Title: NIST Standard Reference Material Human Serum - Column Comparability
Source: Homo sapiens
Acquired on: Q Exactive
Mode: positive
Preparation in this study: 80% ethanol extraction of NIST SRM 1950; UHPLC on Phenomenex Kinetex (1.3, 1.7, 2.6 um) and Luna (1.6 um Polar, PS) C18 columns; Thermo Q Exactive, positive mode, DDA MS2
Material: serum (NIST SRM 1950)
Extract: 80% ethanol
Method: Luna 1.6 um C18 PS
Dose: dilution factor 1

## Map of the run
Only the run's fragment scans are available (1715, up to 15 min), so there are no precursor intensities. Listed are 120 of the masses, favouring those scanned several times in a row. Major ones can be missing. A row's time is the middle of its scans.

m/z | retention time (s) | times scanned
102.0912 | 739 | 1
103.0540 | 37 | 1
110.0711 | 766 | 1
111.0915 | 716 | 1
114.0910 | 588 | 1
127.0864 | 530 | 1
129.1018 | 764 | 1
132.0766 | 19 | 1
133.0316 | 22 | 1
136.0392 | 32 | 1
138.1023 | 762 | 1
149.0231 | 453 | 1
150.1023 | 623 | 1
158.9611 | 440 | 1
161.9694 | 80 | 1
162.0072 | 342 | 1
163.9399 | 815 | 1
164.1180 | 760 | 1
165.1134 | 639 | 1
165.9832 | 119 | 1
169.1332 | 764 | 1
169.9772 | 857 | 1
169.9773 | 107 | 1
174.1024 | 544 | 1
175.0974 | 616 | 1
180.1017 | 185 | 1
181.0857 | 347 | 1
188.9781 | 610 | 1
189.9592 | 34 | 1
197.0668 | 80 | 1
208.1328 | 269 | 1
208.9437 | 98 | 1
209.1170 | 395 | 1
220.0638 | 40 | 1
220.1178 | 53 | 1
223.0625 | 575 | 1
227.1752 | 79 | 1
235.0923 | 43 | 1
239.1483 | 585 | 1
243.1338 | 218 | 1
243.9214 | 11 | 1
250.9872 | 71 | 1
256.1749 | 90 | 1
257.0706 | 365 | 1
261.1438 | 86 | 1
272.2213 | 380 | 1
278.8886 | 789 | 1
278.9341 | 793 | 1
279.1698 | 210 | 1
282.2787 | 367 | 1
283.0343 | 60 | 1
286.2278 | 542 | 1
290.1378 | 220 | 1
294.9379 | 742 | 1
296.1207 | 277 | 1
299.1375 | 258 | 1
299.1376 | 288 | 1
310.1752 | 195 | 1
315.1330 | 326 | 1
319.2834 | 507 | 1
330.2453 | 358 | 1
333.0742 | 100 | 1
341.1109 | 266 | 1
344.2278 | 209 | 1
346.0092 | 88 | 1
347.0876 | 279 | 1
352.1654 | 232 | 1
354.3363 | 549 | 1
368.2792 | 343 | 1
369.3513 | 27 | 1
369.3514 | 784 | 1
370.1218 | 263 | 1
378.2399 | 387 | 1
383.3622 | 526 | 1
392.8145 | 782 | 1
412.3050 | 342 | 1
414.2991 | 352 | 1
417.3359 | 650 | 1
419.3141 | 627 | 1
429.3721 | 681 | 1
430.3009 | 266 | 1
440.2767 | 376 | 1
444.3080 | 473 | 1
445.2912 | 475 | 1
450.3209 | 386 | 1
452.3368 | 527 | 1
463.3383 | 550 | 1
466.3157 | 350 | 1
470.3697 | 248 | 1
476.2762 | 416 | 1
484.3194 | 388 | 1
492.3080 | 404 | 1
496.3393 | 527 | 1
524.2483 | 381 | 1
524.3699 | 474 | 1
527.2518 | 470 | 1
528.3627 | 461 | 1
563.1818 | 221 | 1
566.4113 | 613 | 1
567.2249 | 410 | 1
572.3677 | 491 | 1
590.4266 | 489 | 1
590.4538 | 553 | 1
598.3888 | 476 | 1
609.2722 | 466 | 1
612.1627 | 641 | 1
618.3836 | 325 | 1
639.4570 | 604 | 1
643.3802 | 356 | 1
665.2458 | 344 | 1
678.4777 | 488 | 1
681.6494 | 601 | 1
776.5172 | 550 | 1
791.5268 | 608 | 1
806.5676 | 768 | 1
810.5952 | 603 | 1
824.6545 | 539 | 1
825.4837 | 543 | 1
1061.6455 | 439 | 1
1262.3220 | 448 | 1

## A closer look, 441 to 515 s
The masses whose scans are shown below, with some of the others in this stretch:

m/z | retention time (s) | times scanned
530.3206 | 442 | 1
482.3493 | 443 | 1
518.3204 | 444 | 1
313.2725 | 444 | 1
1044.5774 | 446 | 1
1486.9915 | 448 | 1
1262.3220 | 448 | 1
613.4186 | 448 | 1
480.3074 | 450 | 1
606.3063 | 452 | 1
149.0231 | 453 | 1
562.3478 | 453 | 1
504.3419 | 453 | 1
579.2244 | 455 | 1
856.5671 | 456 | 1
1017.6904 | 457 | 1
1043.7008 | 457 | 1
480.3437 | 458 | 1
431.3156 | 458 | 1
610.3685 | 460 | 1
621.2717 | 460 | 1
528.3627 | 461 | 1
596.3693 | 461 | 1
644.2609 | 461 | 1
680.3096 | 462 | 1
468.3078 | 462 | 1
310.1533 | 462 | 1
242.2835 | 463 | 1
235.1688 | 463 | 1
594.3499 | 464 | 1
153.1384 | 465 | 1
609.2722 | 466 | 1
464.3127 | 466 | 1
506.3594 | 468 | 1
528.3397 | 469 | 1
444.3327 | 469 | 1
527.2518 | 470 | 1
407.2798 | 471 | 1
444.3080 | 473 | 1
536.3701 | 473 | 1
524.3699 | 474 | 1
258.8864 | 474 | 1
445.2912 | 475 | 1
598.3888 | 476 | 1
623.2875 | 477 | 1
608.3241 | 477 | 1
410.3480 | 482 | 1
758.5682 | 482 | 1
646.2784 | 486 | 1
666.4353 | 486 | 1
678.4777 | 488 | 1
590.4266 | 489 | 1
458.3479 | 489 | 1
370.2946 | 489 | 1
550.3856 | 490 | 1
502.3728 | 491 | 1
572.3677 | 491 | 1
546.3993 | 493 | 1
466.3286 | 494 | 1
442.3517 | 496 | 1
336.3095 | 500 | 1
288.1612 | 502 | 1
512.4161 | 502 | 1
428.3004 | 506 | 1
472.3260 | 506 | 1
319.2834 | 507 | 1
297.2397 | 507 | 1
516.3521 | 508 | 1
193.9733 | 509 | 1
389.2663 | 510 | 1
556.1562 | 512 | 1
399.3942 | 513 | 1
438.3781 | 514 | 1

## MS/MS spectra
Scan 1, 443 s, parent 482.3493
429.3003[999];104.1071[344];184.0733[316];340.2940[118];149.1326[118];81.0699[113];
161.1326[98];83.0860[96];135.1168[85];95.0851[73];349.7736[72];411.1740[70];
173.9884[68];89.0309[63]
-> Small ions: 161.1326 C12H17+, 149.1326 C11H17+, 135.1168 C10H15+, 104.1071 C5H14NO+, 95.0851 C7H11+, 83.0860 C6H11+, 81.0699 C6H9+. Often a marker: 104.1071 (choline); isomers are possible.

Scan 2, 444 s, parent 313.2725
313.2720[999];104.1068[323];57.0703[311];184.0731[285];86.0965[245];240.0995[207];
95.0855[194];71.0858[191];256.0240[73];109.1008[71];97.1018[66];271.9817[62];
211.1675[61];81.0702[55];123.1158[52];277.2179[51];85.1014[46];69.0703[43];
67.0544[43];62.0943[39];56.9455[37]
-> Small ions: 109.1008 C8H13+, 104.1068 C5H14NO+, 97.1018 C7H13+, 95.0855 C7H11+, 86.0965 C5H12N+, 85.1014 C6H13+, 81.0702 C6H9+, 71.0858 C5H11+, 69.0703 C5H9+, 67.0544 C5H7+, 57.0703 C4H9+. Often a marker: 104.1068 (choline); isomers are possible.

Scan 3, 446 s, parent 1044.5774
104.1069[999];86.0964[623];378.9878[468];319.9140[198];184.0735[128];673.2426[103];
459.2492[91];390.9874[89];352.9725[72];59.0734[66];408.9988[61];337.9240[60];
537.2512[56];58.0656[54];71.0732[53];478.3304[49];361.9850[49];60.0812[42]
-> Small ions: 104.1069 C5H14NO+, 86.0964 C5H12N+, 58.0656 C3H8N+. Often a marker: 104.1069 (choline); isomers are possible.

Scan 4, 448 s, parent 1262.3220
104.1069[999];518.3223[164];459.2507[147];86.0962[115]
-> Small ions: 104.1069 C5H14NO+, 86.0962 C5H12N+. Often a marker: 104.1069 (choline); isomers are possible.

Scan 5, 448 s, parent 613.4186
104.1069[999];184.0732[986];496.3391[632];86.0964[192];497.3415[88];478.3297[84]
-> Small ions: 104.1069 C5H14NO+, 86.0964 C5H12N+. Often a marker: 104.1069 (choline); isomers are possible.

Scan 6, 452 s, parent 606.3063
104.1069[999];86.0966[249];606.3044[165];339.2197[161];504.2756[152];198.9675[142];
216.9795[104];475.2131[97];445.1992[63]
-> Small ions: 104.1069 C5H14NO+, 86.0966 C5H12N+. Often a marker: 104.1069 (choline); isomers are possible.

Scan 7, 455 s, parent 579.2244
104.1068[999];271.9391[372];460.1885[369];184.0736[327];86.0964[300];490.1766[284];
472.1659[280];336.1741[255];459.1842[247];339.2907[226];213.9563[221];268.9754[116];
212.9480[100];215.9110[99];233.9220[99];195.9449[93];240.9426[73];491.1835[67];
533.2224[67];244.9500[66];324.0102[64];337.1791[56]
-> Small ions: 104.1068 C5H14NO+, 86.0964 C5H12N+. Often a marker: 104.1068 (choline); isomers are possible.

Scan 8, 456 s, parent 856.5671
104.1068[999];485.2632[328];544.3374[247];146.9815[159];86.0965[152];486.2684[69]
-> Small ions: 104.1068 C5H14NO+, 86.0965 C5H12N+. Often a marker: 104.1068 (choline); isomers are possible.

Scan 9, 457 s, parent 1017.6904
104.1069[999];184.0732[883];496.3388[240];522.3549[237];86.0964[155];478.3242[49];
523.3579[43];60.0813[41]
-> Small ions: 104.1069 C5H14NO+, 86.0964 C5H12N+. Often a marker: 104.1069 (choline); isomers are possible.

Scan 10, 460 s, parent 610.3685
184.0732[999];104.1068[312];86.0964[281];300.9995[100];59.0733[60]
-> Tentatively the lipid PC 21:1;O2 (C29H56NO10P, [M+H]+).
Peaks: 184.0732 C5H15NO4P+ | 104.1068 C5H14NO+ | 86.0964 C5H12N+

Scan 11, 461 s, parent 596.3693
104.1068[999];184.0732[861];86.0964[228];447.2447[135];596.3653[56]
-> Tentatively the lipid LPC 24:6 (C32H54NO7P, [M+H]+).
Peaks: 596.3653 precursor | 184.0732 C5H15NO4P+ | 104.1068 C5H14NO+ | 86.0964 C5H12N+

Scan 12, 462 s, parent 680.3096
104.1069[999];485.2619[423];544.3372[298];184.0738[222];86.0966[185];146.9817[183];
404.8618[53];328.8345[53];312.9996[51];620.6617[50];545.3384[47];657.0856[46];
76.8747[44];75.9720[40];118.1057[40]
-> Small ions: 104.1069 C5H14NO+, 86.0966 C5H12N+. Often a marker: 104.1069 (choline); isomers are possible.

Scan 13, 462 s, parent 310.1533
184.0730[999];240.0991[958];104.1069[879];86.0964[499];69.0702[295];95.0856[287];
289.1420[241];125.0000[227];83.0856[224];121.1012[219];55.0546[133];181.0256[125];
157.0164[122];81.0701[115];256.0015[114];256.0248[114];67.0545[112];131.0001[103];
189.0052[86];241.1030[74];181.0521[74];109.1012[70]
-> Small ions: 121.1012 C9H13+, 109.1012 C8H13+, 104.1069 C5H14NO+, 95.0856 C7H11+, 86.0964 C5H12N+, 83.0856 C6H11+, 81.0701 C6H9+, 69.0702 C5H9+, 67.0545 C5H7+, 55.0546 C4H7+. Often a marker: 104.1069 (choline); isomers are possible.

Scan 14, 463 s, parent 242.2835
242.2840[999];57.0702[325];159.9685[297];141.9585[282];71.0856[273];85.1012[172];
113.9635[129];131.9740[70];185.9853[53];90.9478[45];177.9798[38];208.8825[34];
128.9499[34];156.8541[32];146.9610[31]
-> The ion is C16H36N+. A better scan would help confirm this.

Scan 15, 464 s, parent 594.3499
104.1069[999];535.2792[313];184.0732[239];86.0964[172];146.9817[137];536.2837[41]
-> Tentatively the lipid LPC 22:4 (C30H54NO7P, [M+Na]+).
Peaks: 535.2792 C27H45NaO7P+ | 146.9817 C2H5NaO4P+ | 104.1069 C5H14NO+ | 86.0964 C5H12N+

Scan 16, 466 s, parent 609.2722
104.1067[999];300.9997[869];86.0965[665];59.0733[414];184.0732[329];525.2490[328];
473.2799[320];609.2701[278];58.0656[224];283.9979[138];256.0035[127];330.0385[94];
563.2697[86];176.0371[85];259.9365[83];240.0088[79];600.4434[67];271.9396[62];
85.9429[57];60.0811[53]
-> Small ions: 104.1067 C5H14NO+, 86.0965 C5H12N+, 60.0811 C3H10N+, 58.0656 C3H8N+. Often a marker: 104.1067 (choline); isomers are possible.

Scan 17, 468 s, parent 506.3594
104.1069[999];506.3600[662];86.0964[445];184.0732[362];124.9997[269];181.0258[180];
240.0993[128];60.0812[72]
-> Tentatively the lipid LPC O-18:2 (C26H52NO6P, [M+H]+).
Peaks: 506.3600 precursor | 240.0993 C8H19NO5P+ | 184.0732 C5H15NO4P+ | 181.0258 C5H10O5P+ | 124.9997 C2H6O4P+ | 104.1069 C5H14NO+ | 86.0964 C5H12N+ | 60.0812 C3H10N+

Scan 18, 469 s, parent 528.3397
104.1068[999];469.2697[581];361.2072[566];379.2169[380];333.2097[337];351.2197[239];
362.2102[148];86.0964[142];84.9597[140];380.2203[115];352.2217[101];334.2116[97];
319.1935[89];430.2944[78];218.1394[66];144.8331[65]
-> Elutes with scan 17, and together they fit one molecule, C26H52NO6P, as [M+H]+ there and [M+Na]+ here. The ion is then C26H52NNaO6P+.

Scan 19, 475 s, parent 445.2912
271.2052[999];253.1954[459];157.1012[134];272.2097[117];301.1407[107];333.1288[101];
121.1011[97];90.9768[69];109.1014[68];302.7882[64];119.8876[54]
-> Small ions: 157.1012 C12H13+, 121.1011 C9H13+, 109.1014 C8H13+.

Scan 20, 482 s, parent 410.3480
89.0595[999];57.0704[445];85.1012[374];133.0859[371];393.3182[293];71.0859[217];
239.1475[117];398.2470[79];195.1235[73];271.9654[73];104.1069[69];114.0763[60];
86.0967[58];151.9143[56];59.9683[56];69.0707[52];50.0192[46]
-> Tentatively 2-[2-[2-[2-(2-undecoxyethoxy)ethoxy]ethoxy]ethoxy]ethanol, CCCCCCCCCCCOCCOCCOCCOCCOCCO or a related isomer (C21H44O6, [M+NH4]+). Class: Organooxygen compounds.
Peaks: 195.1235 C8H19O5+ | 85.1012 C6H13+ | 71.0859 C5H11+ | 69.0707 C5H9+ | 57.0704 C4H9+

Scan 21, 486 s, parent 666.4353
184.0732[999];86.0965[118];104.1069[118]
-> Tentatively the lipid PC 25:1;O2 (C33H64NO10P, [M+H]+).
Peaks: 184.0732 C5H15NO4P+ | 104.1069 C5H14NO+ | 86.0965 C5H12N+

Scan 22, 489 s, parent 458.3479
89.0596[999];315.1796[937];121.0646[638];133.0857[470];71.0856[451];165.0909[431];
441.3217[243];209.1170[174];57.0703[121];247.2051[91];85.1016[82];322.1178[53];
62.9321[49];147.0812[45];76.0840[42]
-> Likely formula C25H44O6 ([M+NH4]+, ion C25H48NO6+). Class: Benzene and substituted derivatives.
Peaks: 441.3217 C25H45O6+ | 315.1796 C16H27O6+ | 247.2051 C17H27O+ | 209.1170 C12H17O3+ | 165.0909 C10H13O2+ | 147.0812 C10H11O+ | 121.0646 C8H9O+ | 85.1016 C6H13+ | 71.0856 C5H11+ | 57.0703 C4H9+
Possible structures for C25H44O6 [M+NH4]+ (probability): 0.28 CCCCCCC(C)(C)c1ccc(OCCOCCOCCOCCOCCO)cc1 | 0.14 CCCCCCCCCc1ccc(OCCOCCOCCOCCOCCO)cc1 | 0.58 other

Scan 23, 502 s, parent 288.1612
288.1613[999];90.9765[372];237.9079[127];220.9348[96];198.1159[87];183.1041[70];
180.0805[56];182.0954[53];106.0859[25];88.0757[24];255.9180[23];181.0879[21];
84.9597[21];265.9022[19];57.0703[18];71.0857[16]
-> Small ions: 106.0859 C4H12NO2+, 88.0757 C4H10NO+.

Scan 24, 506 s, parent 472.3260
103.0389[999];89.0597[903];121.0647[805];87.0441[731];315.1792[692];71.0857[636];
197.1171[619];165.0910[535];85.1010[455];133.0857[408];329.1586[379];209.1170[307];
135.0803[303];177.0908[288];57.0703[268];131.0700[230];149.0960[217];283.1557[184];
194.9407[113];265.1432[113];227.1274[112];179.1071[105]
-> Tentatively CCCCCCCCCc1ccc(OCCOCCOCCOCCOCC(=O)O)cc1 or a related isomer (C25H42O7, [M+NH4]+).
Peaks: 329.1586 C16H25O7+ | 315.1792 C16H27O6+ | 227.1274 C12H19O4+ | 209.1170 C12H17O3+ | 197.1171 C11H17O3+ | 179.1071 C11H15O2+ | 177.0908 C11H13O2+ | 165.0910 C10H13O2+ | 149.0960 C10H13O+ | 135.0803 C9H11O+ | 131.0700 C6H11O3+ | 121.0647 C8H9O+ | 103.0389 C4H7O3+ | 87.0441 C4H7O2+ | 85.1010 C6H13+ | 71.0857 C5H11+ | 57.0703 C4H9+
Possible structures for C25H42O7 [M+NH4]+ (probability): 0.14 CCCCCCCCCc1ccc(OCCOCCOCCOCCOCC(=O)O)cc1 | 0.09 CCC(C)CCC(CC)c1ccc(OCCOCCOCCOCCOCC(=O)O)cc1 | 0.05 CCCCCCC(C)(C)c1ccc(OCCOCCOCCOCCOCC(=O)O)cc1 (in silico) | 0.72 other

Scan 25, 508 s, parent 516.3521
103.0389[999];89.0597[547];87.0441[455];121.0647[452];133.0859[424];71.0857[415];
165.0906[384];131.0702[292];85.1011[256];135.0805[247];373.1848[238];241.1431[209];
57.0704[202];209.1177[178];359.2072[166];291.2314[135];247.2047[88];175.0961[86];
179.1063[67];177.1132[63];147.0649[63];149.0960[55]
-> Tentatively CCCCCCCCCc1ccc(OCCOCCOCCOCCOCCOCC(=O)O)cc1 or a related isomer (C27H46O8, [M+NH4]+).
Peaks: 373.1848 C18H29O8+ | 359.2072 C18H31O7+ | 291.2314 C19H31O2+ | 247.2047 C17H27O+ | 241.1431 C13H21O4+ | 209.1177 C12H17O3+ | 179.1063 C11H15O2+ | 175.0961 C8H15O4+ | 165.0906 C10H13O2+ | 149.0960 C10H13O+ | 147.0649 C6H11O4+ | 135.0805 C9H11O+ | 131.0702 C6H11O3+ | 121.0647 C8H9O+ | 103.0389 C4H7O3+ | 87.0441 C4H7O2+ | 85.1011 C6H13+ | 71.0857 C5H11+ | 57.0704 C4H9+
Possible structures for C27H46O8 [M+NH4]+ (probability): 0.42 CCCCCCCCCc1ccc(OCCOCCOCCOCCOCCOCC(=O)O)cc1 | 0.08 CCC(C)CCC(CC)c1ccc(OCCOCCOCCOCCOCCOCC(=O)O)cc1 | 0.50 other

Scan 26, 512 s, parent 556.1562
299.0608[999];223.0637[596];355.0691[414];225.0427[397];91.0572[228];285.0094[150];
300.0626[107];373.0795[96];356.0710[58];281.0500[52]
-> Reads as siloxane background ion.

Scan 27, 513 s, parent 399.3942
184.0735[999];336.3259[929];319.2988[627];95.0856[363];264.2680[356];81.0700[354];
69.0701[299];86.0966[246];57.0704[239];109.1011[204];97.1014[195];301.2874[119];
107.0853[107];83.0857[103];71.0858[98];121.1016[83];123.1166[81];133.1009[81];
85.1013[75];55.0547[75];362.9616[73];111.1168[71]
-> Small ions: 133.1009 C10H13+, 123.1166 C9H15+, 121.1016 C9H13+, 111.1168 C8H15+, 109.1011 C8H13+, 107.0853 C8H11+, 97.1014 C7H13+, 95.0856 C7H11+, 86.0966 C5H12N+, 85.1013 C6H13+, 83.0857 C6H11+, 81.0700 C6H9+, 71.0858 C5H11+, 69.0701 C5H9+, 57.0704 C4H9+, 55.0547 C4H7+.

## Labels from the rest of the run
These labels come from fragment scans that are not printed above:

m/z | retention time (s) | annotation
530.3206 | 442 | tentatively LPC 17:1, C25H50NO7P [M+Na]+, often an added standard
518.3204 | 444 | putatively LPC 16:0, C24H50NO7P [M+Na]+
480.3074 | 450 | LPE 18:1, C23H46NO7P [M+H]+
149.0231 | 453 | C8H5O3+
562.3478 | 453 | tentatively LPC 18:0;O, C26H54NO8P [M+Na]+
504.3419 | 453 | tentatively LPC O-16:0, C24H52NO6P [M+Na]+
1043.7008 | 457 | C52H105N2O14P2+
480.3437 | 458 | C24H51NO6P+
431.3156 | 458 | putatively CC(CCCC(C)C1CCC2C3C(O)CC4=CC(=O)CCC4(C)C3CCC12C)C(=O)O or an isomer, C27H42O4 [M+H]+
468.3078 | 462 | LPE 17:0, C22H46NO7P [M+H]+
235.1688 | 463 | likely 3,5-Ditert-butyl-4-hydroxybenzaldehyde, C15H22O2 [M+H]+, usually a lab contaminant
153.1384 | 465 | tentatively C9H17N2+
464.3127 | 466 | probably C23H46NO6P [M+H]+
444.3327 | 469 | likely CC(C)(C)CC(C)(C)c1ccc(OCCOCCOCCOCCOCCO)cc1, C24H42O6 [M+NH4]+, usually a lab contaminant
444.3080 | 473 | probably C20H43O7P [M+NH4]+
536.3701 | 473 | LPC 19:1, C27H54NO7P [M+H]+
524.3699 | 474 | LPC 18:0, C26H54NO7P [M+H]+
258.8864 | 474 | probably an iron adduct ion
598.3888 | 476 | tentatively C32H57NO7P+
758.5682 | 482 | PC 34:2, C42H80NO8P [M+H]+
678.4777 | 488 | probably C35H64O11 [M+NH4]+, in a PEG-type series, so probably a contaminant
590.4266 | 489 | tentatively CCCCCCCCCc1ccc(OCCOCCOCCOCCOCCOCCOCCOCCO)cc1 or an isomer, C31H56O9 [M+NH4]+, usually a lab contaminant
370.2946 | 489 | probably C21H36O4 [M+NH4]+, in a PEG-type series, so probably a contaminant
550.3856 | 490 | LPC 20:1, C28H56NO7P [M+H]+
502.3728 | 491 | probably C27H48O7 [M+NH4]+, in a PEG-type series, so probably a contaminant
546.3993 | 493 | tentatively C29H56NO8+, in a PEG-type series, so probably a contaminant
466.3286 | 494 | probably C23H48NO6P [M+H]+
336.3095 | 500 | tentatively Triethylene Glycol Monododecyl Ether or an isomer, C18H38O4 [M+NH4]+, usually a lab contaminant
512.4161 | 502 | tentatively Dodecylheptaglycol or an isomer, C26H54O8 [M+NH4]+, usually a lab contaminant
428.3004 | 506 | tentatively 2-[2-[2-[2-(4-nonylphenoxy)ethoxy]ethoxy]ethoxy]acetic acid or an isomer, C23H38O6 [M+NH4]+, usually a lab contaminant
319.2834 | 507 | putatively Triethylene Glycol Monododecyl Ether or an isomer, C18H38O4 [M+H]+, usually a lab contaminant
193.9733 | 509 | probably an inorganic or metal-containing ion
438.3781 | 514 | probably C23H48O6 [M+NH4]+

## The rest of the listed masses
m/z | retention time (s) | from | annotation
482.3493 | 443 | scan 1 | unlabelled
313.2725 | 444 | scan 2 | unlabelled
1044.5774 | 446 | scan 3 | unlabelled
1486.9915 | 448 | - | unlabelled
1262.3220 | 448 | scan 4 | unlabelled
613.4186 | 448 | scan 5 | unlabelled
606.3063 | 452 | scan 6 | unlabelled
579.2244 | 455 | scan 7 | unlabelled
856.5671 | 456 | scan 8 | unlabelled
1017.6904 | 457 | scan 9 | unlabelled
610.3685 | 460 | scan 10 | tentatively PC 21:1;O2, C29H56NO10P [M+H]+
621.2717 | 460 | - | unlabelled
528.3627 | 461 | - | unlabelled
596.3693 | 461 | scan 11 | tentatively LPC 24:6, C32H54NO7P [M+H]+
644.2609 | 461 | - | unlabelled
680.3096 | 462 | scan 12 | unlabelled
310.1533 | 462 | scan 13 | unlabelled
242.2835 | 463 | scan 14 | probably C16H36N+
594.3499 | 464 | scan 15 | tentatively LPC 22:4, C30H54NO7P [M+Na]+
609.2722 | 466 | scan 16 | unlabelled
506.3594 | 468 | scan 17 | tentatively LPC O-18:2, C26H52NO6P [M+H]+
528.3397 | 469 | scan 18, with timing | probably [M+Na]+ of the molecule that gives 506.3594 (tentatively LPC O-18:2)
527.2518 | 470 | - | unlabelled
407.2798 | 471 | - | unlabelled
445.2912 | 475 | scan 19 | unlabelled
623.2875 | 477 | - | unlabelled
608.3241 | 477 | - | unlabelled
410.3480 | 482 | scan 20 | tentatively 2-[2-[2-[2-(2-undecoxyethoxy)ethoxy]ethoxy]ethoxy]ethanol or an isomer, C21H44O6 [M+NH4]+, usually a lab contaminant
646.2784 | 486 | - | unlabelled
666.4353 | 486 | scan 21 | tentatively PC 25:1;O2, C33H64NO10P [M+H]+
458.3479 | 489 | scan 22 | probably C25H44O6 [M+NH4]+, in a PEG-type series, so probably a contaminant
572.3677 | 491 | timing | probably [M+Na]+ of the molecule that gives 550.3856 (LPC 20:1)
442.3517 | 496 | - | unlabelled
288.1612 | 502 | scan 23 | unlabelled
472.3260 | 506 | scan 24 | tentatively CCCCCCCCCc1ccc(OCCOCCOCCOCCOCC(=O)O)cc1 or an isomer, C25H42O7 [M+NH4]+, usually a lab contaminant
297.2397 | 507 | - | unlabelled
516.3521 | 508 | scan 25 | tentatively CCCCCCCCCc1ccc(OCCOCCOCCOCCOCCOCC(=O)O)cc1 or an isomer, C27H46O8 [M+NH4]+, usually a lab contaminant
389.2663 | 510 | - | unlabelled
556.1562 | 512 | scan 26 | probably a siloxane background ion
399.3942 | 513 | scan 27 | unlabelled

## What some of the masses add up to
- At 468 s, 2 masses probably come from one molecule, tentatively LPC O-18:2 (C26H52NO6P): 506.3594 [M+H]+ and 528.3397 [M+Na]+.
- At 490 s, 2 masses probably come from one molecule, LPC 20:1 (C28H56NO7P): 550.3856 [M+H]+ and 572.3677 [M+Na]+.